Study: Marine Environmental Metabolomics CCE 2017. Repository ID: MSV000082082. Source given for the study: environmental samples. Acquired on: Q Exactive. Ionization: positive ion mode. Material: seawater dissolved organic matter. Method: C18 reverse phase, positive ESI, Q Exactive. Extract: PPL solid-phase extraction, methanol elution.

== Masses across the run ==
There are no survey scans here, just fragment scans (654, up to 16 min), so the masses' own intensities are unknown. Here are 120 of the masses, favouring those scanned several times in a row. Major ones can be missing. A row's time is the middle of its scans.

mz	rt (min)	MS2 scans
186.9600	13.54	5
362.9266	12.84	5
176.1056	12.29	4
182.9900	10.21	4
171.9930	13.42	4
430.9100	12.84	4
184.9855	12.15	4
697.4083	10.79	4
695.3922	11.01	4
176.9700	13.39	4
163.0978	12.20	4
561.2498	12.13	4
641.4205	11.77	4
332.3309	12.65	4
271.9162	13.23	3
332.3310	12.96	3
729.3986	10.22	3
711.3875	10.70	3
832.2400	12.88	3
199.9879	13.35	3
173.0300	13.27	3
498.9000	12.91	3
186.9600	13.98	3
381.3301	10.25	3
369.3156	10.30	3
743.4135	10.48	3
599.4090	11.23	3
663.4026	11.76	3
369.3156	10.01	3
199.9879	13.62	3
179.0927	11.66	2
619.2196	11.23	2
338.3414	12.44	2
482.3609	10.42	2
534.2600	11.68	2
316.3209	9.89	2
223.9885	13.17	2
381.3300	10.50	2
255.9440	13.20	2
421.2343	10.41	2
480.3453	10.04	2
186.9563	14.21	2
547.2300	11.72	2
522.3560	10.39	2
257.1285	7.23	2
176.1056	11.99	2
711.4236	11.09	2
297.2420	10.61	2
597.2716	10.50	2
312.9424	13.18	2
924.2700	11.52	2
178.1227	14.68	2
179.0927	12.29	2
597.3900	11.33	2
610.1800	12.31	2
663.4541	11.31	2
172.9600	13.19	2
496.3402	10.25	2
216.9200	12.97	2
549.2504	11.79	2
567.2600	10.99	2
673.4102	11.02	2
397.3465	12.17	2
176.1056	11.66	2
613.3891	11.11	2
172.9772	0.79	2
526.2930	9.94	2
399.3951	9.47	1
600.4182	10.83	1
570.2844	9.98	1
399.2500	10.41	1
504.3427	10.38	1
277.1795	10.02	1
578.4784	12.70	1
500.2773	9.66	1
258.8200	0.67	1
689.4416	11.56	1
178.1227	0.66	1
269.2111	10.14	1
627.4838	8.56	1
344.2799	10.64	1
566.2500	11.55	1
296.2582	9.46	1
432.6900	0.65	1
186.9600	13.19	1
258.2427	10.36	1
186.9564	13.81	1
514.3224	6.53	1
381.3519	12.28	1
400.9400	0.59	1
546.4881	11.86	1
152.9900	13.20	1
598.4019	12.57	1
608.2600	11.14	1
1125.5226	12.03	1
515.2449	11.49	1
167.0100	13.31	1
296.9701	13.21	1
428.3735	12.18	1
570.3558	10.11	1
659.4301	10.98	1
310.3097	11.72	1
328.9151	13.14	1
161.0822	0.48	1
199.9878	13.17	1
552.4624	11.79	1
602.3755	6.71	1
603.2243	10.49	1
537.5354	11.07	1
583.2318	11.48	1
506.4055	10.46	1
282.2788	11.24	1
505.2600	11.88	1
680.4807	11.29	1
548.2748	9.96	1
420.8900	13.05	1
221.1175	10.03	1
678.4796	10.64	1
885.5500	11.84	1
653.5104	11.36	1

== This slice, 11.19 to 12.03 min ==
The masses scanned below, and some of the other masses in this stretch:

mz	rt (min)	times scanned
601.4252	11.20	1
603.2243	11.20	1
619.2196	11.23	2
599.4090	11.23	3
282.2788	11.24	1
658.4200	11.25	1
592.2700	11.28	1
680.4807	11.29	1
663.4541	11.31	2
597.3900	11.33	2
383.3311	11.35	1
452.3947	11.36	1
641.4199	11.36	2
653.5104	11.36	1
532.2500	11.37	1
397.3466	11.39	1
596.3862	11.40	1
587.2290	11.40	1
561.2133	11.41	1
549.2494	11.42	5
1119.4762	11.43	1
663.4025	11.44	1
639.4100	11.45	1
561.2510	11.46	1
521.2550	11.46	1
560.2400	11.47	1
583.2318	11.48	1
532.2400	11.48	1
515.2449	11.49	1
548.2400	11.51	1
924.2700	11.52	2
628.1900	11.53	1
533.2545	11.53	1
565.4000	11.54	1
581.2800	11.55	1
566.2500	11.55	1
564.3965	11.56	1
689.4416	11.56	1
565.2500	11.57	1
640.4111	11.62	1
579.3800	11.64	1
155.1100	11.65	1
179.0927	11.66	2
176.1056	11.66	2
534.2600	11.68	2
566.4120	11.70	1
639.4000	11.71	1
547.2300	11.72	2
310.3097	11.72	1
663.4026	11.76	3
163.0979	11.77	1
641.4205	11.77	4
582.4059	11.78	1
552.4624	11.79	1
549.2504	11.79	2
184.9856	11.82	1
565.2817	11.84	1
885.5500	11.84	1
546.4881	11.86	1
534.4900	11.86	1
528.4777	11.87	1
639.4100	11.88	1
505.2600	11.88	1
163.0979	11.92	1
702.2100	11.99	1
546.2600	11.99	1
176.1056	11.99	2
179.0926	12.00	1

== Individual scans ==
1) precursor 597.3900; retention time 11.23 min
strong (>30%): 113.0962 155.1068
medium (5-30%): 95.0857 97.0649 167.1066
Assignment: Small ions: 155.1068 C9H15O2+, 113.0962 C7H13O+, 97.0649 C6H9O+, 95.0857 C7H11+.

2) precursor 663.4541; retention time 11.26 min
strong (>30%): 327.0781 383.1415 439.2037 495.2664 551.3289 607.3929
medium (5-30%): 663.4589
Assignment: Losses from the precursor: C4H8 to 607.3929. Candidate ion formulas, none certain: C42H64O4P+, score 0.71. If right, neutral C42H63O4P, [M+H]+. Assuming C42H64O4P+: assigned product ions: 607.3929 C38H56O4P+, 551.3289 C34H48O4P+, 495.2664 C30H40O4P+, 439.2037 C26H32O4P+, 383.1415 C22H24O4P+, 327.0781 C18H16O4P+.

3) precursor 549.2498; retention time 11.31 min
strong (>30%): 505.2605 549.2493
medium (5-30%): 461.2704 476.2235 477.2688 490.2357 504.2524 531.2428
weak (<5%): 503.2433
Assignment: Likely formula C33H32N4O4 ([M+H]+, ion C33H33N4O4+). Estimated probability 0.92. Likely class: Tetrapyrroles and derivatives.
Ranked candidates for C33H32N4O4 [M+H]+:
  CCC1=C(C)C2=NC1=CC1=NC3=C4C5=NC(=CC6=NC(=C2)C(CC)=C6C)C(C)C5CCC(=O)C4(O)OC(=O)C3=C1C (in silico): 0.14
  other: 0.86
Peaks:
  461.2704 C31H33N4+ (loss of C2O4)
  476.2235 C32H30NO3+ (loss of CH3N3O)
  490.2357 C31H30N4O2+•
  503.2433 C32H31N4O2+ (loss of CH2O2)
  505.2605 C32H33N4O2+ (loss of CO2)
  549.2493 C33H33N4O4+ (precursor)

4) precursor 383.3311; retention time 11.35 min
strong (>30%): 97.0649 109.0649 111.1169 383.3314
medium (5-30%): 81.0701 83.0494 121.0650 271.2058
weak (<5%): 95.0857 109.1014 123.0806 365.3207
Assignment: Likely formula C27H42O ([M+H]+, ion C27H43O+). Estimated probability 0.97. Likely class: Steroids and steroid derivatives.
Peaks:
  81.0701 C6H9+
  83.0494 C5H7O+
  95.0857 C7H11+
  97.0649 C6H9O+
  109.0649 C7H9O+
  109.1014 C8H13+
  111.1169 C8H15+
  121.0650 C8H9O+
  123.0806 C8H11O+
  271.2058 C19H27O+ (loss of C8H16)
  365.3207 C27H41+ (loss of H2O)
  383.3314 C27H43O+ (precursor)

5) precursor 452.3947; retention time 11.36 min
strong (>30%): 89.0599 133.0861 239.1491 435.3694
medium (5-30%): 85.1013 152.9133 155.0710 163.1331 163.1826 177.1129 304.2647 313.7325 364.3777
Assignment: [M+NH4]+ of C24H50O6; probably CCCCCCCCCCCCCCOCCOCCOCCOCCOCCO or a near isomer. Estimated probability 0.72. Likely class: Organooxygen compounds.
Peaks:
  85.1013 C6H13+
  155.0710 C8H11O3+
  163.1331 C8H19O3+
  239.1491 C10H23O6+
  435.3694 C24H51O6+ (loss of NH3)

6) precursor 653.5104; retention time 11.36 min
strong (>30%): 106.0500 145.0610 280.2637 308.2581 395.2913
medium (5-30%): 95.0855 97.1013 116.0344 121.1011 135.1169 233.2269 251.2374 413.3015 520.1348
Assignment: [M+H]+ of C37H68N2O7; a weak lead is CCCCCC=CCCCCCCCC(=O)OC(CCCCCCCC)CCCCCCCC(=O)NCC(=O)NC(CO)C(=O)O or something close to it. Estimated probability 0.53. Likely class: Carboxylic acids and derivatives.
Peaks:
  95.0855 C7H11+
  97.1013 C7H13+
  106.0500 C3H8NO3+
  116.0344 C4H6NO3+
  121.1011 C9H13+
  135.1169 C10H15+
  145.0610 C5H9N2O3+
  233.2269 C17H29+
  251.2374 C17H31O+
  280.2637 C18H34NO+
  308.2581 C19H34NO2+
  395.2913 C22H39N2O4+
  413.3015 C22H41N2O5+

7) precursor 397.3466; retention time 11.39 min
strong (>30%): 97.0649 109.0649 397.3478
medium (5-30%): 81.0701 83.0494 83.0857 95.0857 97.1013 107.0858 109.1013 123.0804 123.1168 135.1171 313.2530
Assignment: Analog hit: Brassicasterol | CC(C)C(C)C=CC(C)C1CCC2C3CC=C4CC(O)CCC4(C)C3CCC12C | [M+H]+ | delta -2.0157 | -H2. Formula C28H44O, [M+H]+. Most simply two fewer hydrogens (one more ring or double bond), position undetermined. The scaffold is a hypothesis.
Peaks:
  81.0701 C6H9+
  83.0494 C5H7O+
  83.0857 C6H11+
  95.0857 C7H11+
  97.0649 C6H9O+
  97.1013 C7H13+
  107.0858 C8H11+
  109.0649 C7H9O+
  123.0804 C8H11O+
  123.1168 C9H15+
  135.1171 C10H15+
  397.3478 C28H45O+ (precursor)

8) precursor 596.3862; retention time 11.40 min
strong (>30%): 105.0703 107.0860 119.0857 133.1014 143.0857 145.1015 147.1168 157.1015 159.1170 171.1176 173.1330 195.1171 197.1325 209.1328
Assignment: Small ions: 173.1330 C13H17+, 159.1170 C12H15+, 157.1015 C12H13+, 147.1168 C11H15+, 145.1015 C11H13+, 143.0857 C11H11+, 133.1014 C10H13+, 119.0857 C9H11+, 107.0860 C8H11+, 105.0703 C8H9+.

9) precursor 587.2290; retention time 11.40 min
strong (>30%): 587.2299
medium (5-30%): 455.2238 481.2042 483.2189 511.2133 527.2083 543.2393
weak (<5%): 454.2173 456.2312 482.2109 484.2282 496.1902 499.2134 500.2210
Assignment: Likely formula C35H30N4O5 ([M+H]+, ion C35H31N4O5+). Estimated probability 0.74. Likely class: Tetrapyrroles and derivatives.
Peaks:
  454.2173 C33H28NO+ (loss of C2H3N3O4)
  455.2238 C31H27N4+ (loss of C4H4O5)
  482.2109 C34H28NO2+ (loss of CH3N3O3)
  483.2189 C32H27N4O+ (loss of C3H4O4)
  484.2282 C34H30NO2+ (loss of CHN3O3)
  496.1902 C34H26NO3+ (loss of CH5N3O2)
  499.2134 C32H27N4O2+ (loss of C3H4O3)
  511.2133 C33H27N4O2+ (loss of C2H4O3)
  527.2083 C33H27N4O3+ (loss of C2H4O2)
  543.2393 C34H31N4O3+ (loss of CO2)
  587.2299 C35H31N4O5+ (precursor)

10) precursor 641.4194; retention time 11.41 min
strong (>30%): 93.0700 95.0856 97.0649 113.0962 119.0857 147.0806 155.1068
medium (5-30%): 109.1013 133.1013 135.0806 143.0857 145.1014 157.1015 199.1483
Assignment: Likely formula C42H56O5 ([M+H]+, ion C42H57O5+). Estimated probability 0.86. Likely class: Prenol lipids.
Ranked candidates:
  Crassostreaxanthin A acetate, CC(=O)CC1CC(C)C(C)(CC(=O)C(C)=CC=CC(C)=CC=CC=C(C)C=CC=C(C)C#CC2=C(C)CC(OC(C)=O)CC2(C)C)O1 as [M+H]+: 0.48
  Fucoxanthin, CC(=O)OC1CC(C)(C)C(=C=CC(C)=CC=CC(C)=CC=CC=C(C)C=CC=C(C)C(=O)CC23OC2(C)CC(O)CC3(C)C)C(C)(O)C1 as [M+H-H2O]+: 0.05
  CC(=O)CC(O)CC(C)=C(C)CC(=O)C(C)=CC=CC(C)=CC=CC=C(C)C=CC=C(C)C#CC1=C(C)CC(OC(C)=O)CC1(C)C as [M+H]+: 0.03
  other: 0.44
Peaks:
  93.0700 C7H9+
  95.0856 C7H11+
  97.0649 C6H9O+
  109.1013 C8H13+
  113.0962 C7H13O+
  119.0857 C9H11+
  133.1013 C10H13+
  135.0806 C9H11O+
  143.0857 C11H11+
  145.1014 C11H13+
  147.0806 C10H11O+
  155.1068 C9H15O2+
  157.1015 C12H13+
  199.1483 C15H19+

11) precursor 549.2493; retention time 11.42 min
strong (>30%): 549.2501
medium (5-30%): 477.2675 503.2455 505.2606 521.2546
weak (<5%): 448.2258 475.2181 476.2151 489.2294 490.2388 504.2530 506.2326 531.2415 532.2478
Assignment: Likely formula C33H32N4O4 ([M+H]+, ion C33H33N4O4+). Estimated probability 0.87. Likely class: Tetrapyrroles and derivatives.
Ranked candidates for C33H32N4O4 [M+H]+:
  CCC1=C(C)C2=NC1=CC1=NC3=C4C5=NC(=CC6=NC(=C2)C(CC)=C6C)C(C)C5CCC(=O)C4(O)OC(=O)C3=C1C (in silico): 0.14
  other: 0.86
Peaks:
  448.2258 C29H28N4O+•
  489.2294 C31H29N4O2+ (loss of C2H4O2)
  503.2455 C32H31N4O2+ (loss of CH2O2)
  504.2530 C32H32N4O2+•
  505.2606 C32H33N4O2+ (loss of CO2)
  521.2546 C32H33N4O3+ (loss of CO)
  532.2478 C33H32N4O3+•
  549.2501 C33H33N4O4+ (precursor)

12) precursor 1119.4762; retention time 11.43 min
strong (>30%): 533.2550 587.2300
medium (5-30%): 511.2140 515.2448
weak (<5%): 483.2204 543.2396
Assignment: Ion formula C66H64N8NaO8+; adduct and structure open. This ion alone may not settle the call. Much of the strong signal is not assigned to this ion.

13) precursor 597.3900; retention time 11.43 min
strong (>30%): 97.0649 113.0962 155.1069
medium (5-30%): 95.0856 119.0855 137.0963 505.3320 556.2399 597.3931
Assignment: Small ions: 155.1069 C9H15O2+, 137.0963 C9H13O+, 119.0855 C9H11+, 113.0962 C7H13O+, 97.0649 C6H9O+, 95.0856 C7H11+.

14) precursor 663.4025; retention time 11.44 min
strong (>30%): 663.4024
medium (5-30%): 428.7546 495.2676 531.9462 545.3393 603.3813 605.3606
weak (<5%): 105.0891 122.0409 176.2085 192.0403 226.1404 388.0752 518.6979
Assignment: Tentative composition C42H56NaO5+. A better scan would help confirm this.

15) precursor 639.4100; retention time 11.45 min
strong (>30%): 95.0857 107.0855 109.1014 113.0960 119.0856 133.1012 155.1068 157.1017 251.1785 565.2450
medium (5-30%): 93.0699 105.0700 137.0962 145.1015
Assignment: Small ions: 157.1017 C12H13+, 155.1068 C9H15O2+, 145.1015 C11H13+, 137.0962 C9H13O+, 133.1012 C10H13+, 119.0856 C9H11+, 113.0960 C7H13O+, 109.1014 C8H13+, 107.0855 C8H11+, 105.0700 C8H9+, 95.0857 C7H11+, 93.0699 C7H9+.

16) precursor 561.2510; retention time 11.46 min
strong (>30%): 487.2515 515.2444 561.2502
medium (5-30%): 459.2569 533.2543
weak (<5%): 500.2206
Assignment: Tentative composition C34H33N4O4+. Estimated probability 0.66.
Peaks:
  515.2444 C33H31N4O2+ (loss of CH2O2)
  533.2543 C33H33N4O3+ (loss of CO)
  561.2502 C34H33N4O4+ (precursor)

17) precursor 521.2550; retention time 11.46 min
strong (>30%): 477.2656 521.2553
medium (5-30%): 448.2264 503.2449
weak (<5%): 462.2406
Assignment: Likely formula C32H32N4O3 ([M+H]+, ion C32H33N4O3+). Estimated probability 0.72.
Peaks:
  477.2656 C31H33N4O+ (loss of CO2)
  503.2449 C32H31N4O2+ (loss of H2O)
  521.2553 C32H33N4O3+ (precursor)

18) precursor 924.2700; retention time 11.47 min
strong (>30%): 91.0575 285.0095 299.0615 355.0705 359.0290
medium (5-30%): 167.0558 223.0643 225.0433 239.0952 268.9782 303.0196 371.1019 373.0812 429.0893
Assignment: Reads as siloxane background ion. Estimated probability 0.95.

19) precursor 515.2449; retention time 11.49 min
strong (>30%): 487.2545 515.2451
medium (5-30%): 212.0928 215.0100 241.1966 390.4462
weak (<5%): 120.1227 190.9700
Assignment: Tentative composition C33H31N4O2+. This ion alone may not settle the call.

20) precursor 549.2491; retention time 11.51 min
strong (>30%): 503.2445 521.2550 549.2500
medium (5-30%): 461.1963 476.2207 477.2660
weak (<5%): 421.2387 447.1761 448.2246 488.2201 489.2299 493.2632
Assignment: Likely formula C33H32N4O4 ([M+H]+, ion C33H33N4O4+). Estimated probability 0.83. Likely class: Tetrapyrroles and derivatives. A better scan would help confirm this.
Ranked candidates for C33H32N4O4 [M+H]+:
  CCC1=C(C)C2=NC1=CC1=NC3=C4C5=NC(=CC6=NC(=C2)C(CC)=C6C)C(C)C5CCC(=O)C4(O)OC(=O)C3=C1C (in silico): 0.12
  other: 0.88
Peaks:
  461.1963 C29H25N4O2+ (loss of C4H8O2)
  477.2660 C31H33N4O+ (loss of C2O3)
  489.2299 C31H29N4O2+ (loss of C2H4O2)
  503.2445 C32H31N4O2+ (loss of CH2O2)
  521.2550 C32H33N4O3+ (loss of CO)
  549.2500 C33H33N4O4+ (precursor)

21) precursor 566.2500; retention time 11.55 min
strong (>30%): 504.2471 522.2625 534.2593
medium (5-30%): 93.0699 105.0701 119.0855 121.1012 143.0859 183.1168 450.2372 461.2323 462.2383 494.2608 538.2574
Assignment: Small ions: 143.0859 C11H11+, 121.1012 C9H13+, 119.0855 C9H11+, 105.0701 C8H9+, 93.0699 C7H9+.

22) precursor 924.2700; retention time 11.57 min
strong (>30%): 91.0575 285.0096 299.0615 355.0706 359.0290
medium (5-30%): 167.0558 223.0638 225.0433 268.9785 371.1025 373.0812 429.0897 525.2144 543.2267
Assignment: Reads as siloxane background ion. Estimated probability 0.95.

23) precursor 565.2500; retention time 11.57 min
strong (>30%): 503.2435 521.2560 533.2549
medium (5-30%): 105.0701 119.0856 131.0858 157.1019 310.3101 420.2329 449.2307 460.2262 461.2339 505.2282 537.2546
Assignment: Small ions: 157.1019 C12H13+, 131.0858 C10H11+, 119.0856 C9H11+, 105.0701 C8H9+.

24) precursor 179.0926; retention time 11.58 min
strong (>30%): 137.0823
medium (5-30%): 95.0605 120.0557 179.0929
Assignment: Likely formula C8H10N4O ([M+H]+, ion C8H11N4O+). Estimated probability 0.91.
Peaks:
  95.0605 C5H7N2+ (loss of C3H4N2O)
  120.0557 C6H6N3+ (loss of C2H5NO)
  137.0823 C6H9N4+ (loss of C2H2O)
  179.0929 C8H11N4O+ (precursor)

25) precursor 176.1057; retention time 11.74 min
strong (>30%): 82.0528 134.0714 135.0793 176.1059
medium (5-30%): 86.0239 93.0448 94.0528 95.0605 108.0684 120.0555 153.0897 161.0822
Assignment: Small ions: 161.0822 C8H9N4+, 134.0714 C7H8N3+, 120.0555 C6H6N3+.

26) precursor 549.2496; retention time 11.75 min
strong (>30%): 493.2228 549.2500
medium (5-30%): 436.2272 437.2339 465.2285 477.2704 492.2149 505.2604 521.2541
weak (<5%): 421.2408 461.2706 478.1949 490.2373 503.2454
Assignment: Losses from the precursor: CO to 521.2541, CO2 to 505.2604. Candidate ion formulas, none certain: C33H33N4O4+, score 0.49; C27H42NaO8S+, score 0.21.

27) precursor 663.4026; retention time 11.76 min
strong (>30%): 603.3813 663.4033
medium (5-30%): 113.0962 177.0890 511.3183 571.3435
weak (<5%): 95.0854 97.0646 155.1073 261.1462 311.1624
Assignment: Likely formula C42H56O5 ([M+Na]+, ion C42H56NaO5+). Estimated probability 0.82. Likely class: Prenol lipids.
Ranked candidates for C42H56O5 [M+Na]+:
  Crassostreaxanthin A acetate, CC(=O)CC1CC(C)C(C)(CC(=O)C(C)=CC=CC(C)=CC=CC=C(C)C=CC=C(C)C#CC2=C(C)CC(OC(C)=O)CC2(C)C)O1: 0.33
  other: 0.67
Peaks:
  95.0854 C7H11+
  97.0646 C6H9O+
  113.0962 C7H13O+
  155.1073 C9H15O2+
  177.0890 C9H14NaO2+
  261.1462 C14H22NaO3+
  311.1624 C18H24NaO3+
  511.3183 C33H44NaO3+ (loss of C9H12O2)
  571.3435 C37H47O5+ (loss of C5H9Na)
  603.3813 C40H52NaO3+ (loss of C2H4O2)
  663.4033 C42H56NaO5+ (precursor)

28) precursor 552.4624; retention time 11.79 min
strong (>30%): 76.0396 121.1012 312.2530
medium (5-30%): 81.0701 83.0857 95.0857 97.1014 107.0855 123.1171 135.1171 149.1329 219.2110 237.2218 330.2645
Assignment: Ion formula C33H62NO5+; adduct and structure open. Estimated probability 0.97. Likely class: Carboxylic acids and derivatives.
Peaks:
  76.0396 C2H6NO2+
  81.0701 C6H9+
  83.0857 C6H11+
  95.0857 C7H11+
  97.1014 C7H13+
  107.0855 C8H11+
  121.1012 C9H13+
  123.1171 C9H15+
  135.1171 C10H15+
  149.1329 C11H17+
  219.2110 C16H27+
  237.2218 C16H29O+
  312.2530 C18H34NO3+
  330.2645 C18H36NO4+

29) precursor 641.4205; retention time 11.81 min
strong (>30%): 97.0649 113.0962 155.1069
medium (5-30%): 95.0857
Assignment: Appears at about the same time as scan 27, and together they fit one molecule, C42H56O5, as [M+Na]+ there and [M+H]+ here. Tentatively Crassostreaxanthin A acetate, CC(=O)CC1CC(C)C(C)(CC(=O)C(C)=CC=CC(C)=CC=CC=C(C)C=CC=C(C)C#CC2=C(C)CC(OC(C)=O)CC2(C)C)O1 (C42H56O5, [M+H]+). Estimated probability 0.66.
Ranked candidates for C42H56O5 [M+H]+:
  Crassostreaxanthin A acetate, CC(=O)CC1CC(C)C(C)(CC(=O)C(C)=CC=CC(C)=CC=CC=C(C)C=CC=C(C)C#CC2=C(C)CC(OC(C)=O)CC2(C)C)O1: 0.66
  other: 0.34
Peaks:
  95.0857 C7H11+
  97.0649 C6H9O+
  113.0962 C7H13O+
  155.1069 C9H15O2+

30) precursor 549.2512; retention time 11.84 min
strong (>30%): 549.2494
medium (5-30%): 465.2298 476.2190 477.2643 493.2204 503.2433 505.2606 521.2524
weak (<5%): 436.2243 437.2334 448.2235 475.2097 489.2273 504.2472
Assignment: Losses from the precursor: CO2 to 505.2606.

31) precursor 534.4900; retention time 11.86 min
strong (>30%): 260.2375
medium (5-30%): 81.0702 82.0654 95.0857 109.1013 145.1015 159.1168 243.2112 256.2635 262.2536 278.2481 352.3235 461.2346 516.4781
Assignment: A weak lead: Cer 34:3;O2, C34H63NO3, [M+H]+. Estimated probability 0.63.
Peaks:
  81.0702 C6H9+
  82.0654 C5H8N+
  95.0857 C7H11+
  109.1013 C8H13+
  145.1015 C11H13+
  159.1168 C12H15+
  243.2112 C18H27+
  256.2635 C16H34NO+
  260.2375 C18H30N+
  262.2536 C18H32N+
  278.2481 C18H32NO+
  516.4781 C34H62NO2+ (loss of H2O)

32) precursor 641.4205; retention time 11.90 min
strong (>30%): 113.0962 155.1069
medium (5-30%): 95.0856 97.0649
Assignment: Appears at about the same time as scan 27, and together they fit one molecule, C42H56O5, as [M+Na]+ there and [M+H]+ here. Tentatively Crassostreaxanthin A acetate, CC(=O)CC1CC(C)C(C)(CC(=O)C(C)=CC=CC(C)=CC=CC=C(C)C=CC=C(C)C#CC2=C(C)CC(OC(C)=O)CC2(C)C)O1 (C42H56O5, [M+H]+). Estimated probability 0.66.
Ranked candidates for C42H56O5 [M+H]+:
  Crassostreaxanthin A acetate, CC(=O)CC1CC(C)C(C)(CC(=O)C(C)=CC=CC(C)=CC=CC=C(C)C=CC=C(C)C#CC2=C(C)CC(OC(C)=O)CC2(C)C)O1: 0.66
  other: 0.34
Peaks:
  95.0856 C7H11+
  97.0649 C6H9O+
  113.0962 C7H13O+
  155.1069 C9H15O2+

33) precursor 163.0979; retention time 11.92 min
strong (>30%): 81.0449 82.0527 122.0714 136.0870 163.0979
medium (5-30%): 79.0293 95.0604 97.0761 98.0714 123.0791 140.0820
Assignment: Ion formula C8H11N4+; adduct and structure open. Estimated probability 1.00.
Peaks:
  79.0293 C4H3N2+ (loss of C4H8N2)
  81.0449 C4H5N2+ (loss of C4H6N2)
  95.0604 C5H7N2+ (loss of C3H4N2)
  97.0761 C5H9N2+ (loss of C3H2N2)
  98.0714 C4H8N3+ (loss of C4H3N)
  122.0714 C6H8N3+ (loss of C2H3N)
  123.0791 C6H9N3+•
  136.0870 C7H10N3+ (loss of HCN)
  163.0979 C8H11N4+ (precursor)

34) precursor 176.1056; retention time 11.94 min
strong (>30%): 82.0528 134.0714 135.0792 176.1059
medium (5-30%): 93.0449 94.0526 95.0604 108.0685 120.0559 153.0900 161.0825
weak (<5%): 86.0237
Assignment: Small ions: 161.0825 C8H9N4+, 134.0714 C7H8N3+, 120.0559 C6H6N3+.

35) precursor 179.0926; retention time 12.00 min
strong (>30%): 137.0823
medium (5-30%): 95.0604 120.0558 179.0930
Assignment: Ion formula C8H11N4O+; adduct and structure open. Estimated probability 1.00.
Peaks:
  95.0604 C5H7N2+ (loss of C3H4N2O)
  120.0558 C6H6N3+ (loss of C2H5NO)
  137.0823 C6H9N4+ (loss of C2H2O)
  179.0930 C8H11N4O+ (precursor)

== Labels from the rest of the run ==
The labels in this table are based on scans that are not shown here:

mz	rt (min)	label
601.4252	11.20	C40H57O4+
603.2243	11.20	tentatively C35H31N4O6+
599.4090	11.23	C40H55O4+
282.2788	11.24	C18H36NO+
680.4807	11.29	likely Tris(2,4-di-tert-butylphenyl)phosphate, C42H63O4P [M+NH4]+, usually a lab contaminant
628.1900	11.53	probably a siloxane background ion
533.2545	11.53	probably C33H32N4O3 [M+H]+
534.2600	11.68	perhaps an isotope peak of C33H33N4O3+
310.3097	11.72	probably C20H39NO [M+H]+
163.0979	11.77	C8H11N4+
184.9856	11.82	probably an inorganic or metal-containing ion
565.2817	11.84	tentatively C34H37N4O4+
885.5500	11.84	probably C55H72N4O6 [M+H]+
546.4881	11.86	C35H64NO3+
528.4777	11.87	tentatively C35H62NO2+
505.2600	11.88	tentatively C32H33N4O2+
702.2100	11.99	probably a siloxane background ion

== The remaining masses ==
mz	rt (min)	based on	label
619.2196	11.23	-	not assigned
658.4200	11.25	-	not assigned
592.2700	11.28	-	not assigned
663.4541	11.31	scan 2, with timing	probably [M+H]+ of the molecule that gives 680.4807 (likely Tris(2,4-di-tert-butylphenyl)phosphate), usually a lab contaminant
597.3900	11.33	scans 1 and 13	not assigned
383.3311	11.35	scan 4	probably C27H42O [M+H]+
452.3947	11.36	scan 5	likely CCCCCCCCCCCCCCOCCOCCOCCOCCOCCO or an isomer, C24H50O6 [M+NH4]+, usually a lab contaminant
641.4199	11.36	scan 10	probably C42H56O5 [M+H]+
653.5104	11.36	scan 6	tentatively CCCCCC=CCCCCCCCC(=O)OC(CCCCCCCC)CCCCCCCC(=O)NCC(=O)NC(CO)C(=O)O or an isomer, C37H68N2O7 [M+H]+
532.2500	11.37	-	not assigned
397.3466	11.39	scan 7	probably C28H44O [M+H]+
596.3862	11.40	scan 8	not assigned
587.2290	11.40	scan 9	probably C35H30N4O5 [M+H]+
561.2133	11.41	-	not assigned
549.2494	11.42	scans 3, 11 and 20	probably C33H32N4O4 [M+H]+
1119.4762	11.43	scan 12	probably C66H64N8NaO8+ (the spectrum may be mixed)
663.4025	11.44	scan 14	tentatively C42H56NaO5+
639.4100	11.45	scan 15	not assigned
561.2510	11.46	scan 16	tentatively C34H33N4O4+
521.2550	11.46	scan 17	probably C32H32N4O3 [M+H]+
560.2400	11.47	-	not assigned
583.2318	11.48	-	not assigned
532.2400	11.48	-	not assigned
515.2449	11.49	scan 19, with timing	probably [M+H-H2O]+ of the molecule that gives 533.2545 (C33H32N4O3)
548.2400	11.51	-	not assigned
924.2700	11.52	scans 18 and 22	probably a siloxane background ion
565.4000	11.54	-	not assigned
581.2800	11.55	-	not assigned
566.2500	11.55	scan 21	not assigned
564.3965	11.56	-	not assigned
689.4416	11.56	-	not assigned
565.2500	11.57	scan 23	not assigned
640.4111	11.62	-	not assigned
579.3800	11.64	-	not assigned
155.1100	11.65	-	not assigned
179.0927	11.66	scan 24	probably C8H10N4O [M+H]+
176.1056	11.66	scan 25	not assigned
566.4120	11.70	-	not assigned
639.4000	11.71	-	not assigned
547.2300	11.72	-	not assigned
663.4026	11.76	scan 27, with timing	probably [M+Na]+ of the molecule that gives 641.4205 (tentatively Crassostreaxanthin A acetate)
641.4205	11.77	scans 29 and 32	tentatively Crassostreaxanthin A acetate, C42H56O5 [M+H]+
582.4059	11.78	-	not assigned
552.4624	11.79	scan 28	C33H62NO5+
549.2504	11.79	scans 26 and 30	not assigned
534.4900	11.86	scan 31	tentatively Cer 34:3;O2, C34H63NO3 [M+H]+
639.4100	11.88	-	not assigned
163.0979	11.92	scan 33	C8H11N4+
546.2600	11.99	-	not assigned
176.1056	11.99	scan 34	not assigned
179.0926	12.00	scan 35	C8H11N4O+

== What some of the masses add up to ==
- At 11.29 min, 2 masses probably come from one molecule, likely Tris(2,4-di-tert-butylphenyl)phosphate (C42H63O4P), usually a lab contaminant: 680.4807 [M+NH4]+ and 663.4541 [M+H]+.
- At 11.53 min, 2 masses probably come from one molecule, C33H32N4O3: 533.2545 [M+H]+ and 515.2449 [M+H-H2O]+.
- At 11.77 min, 2 masses probably come from one molecule, tentatively Crassostreaxanthin A acetate (C42H56O5): 641.4205 [M+H]+ and 663.4026 [M+Na]+.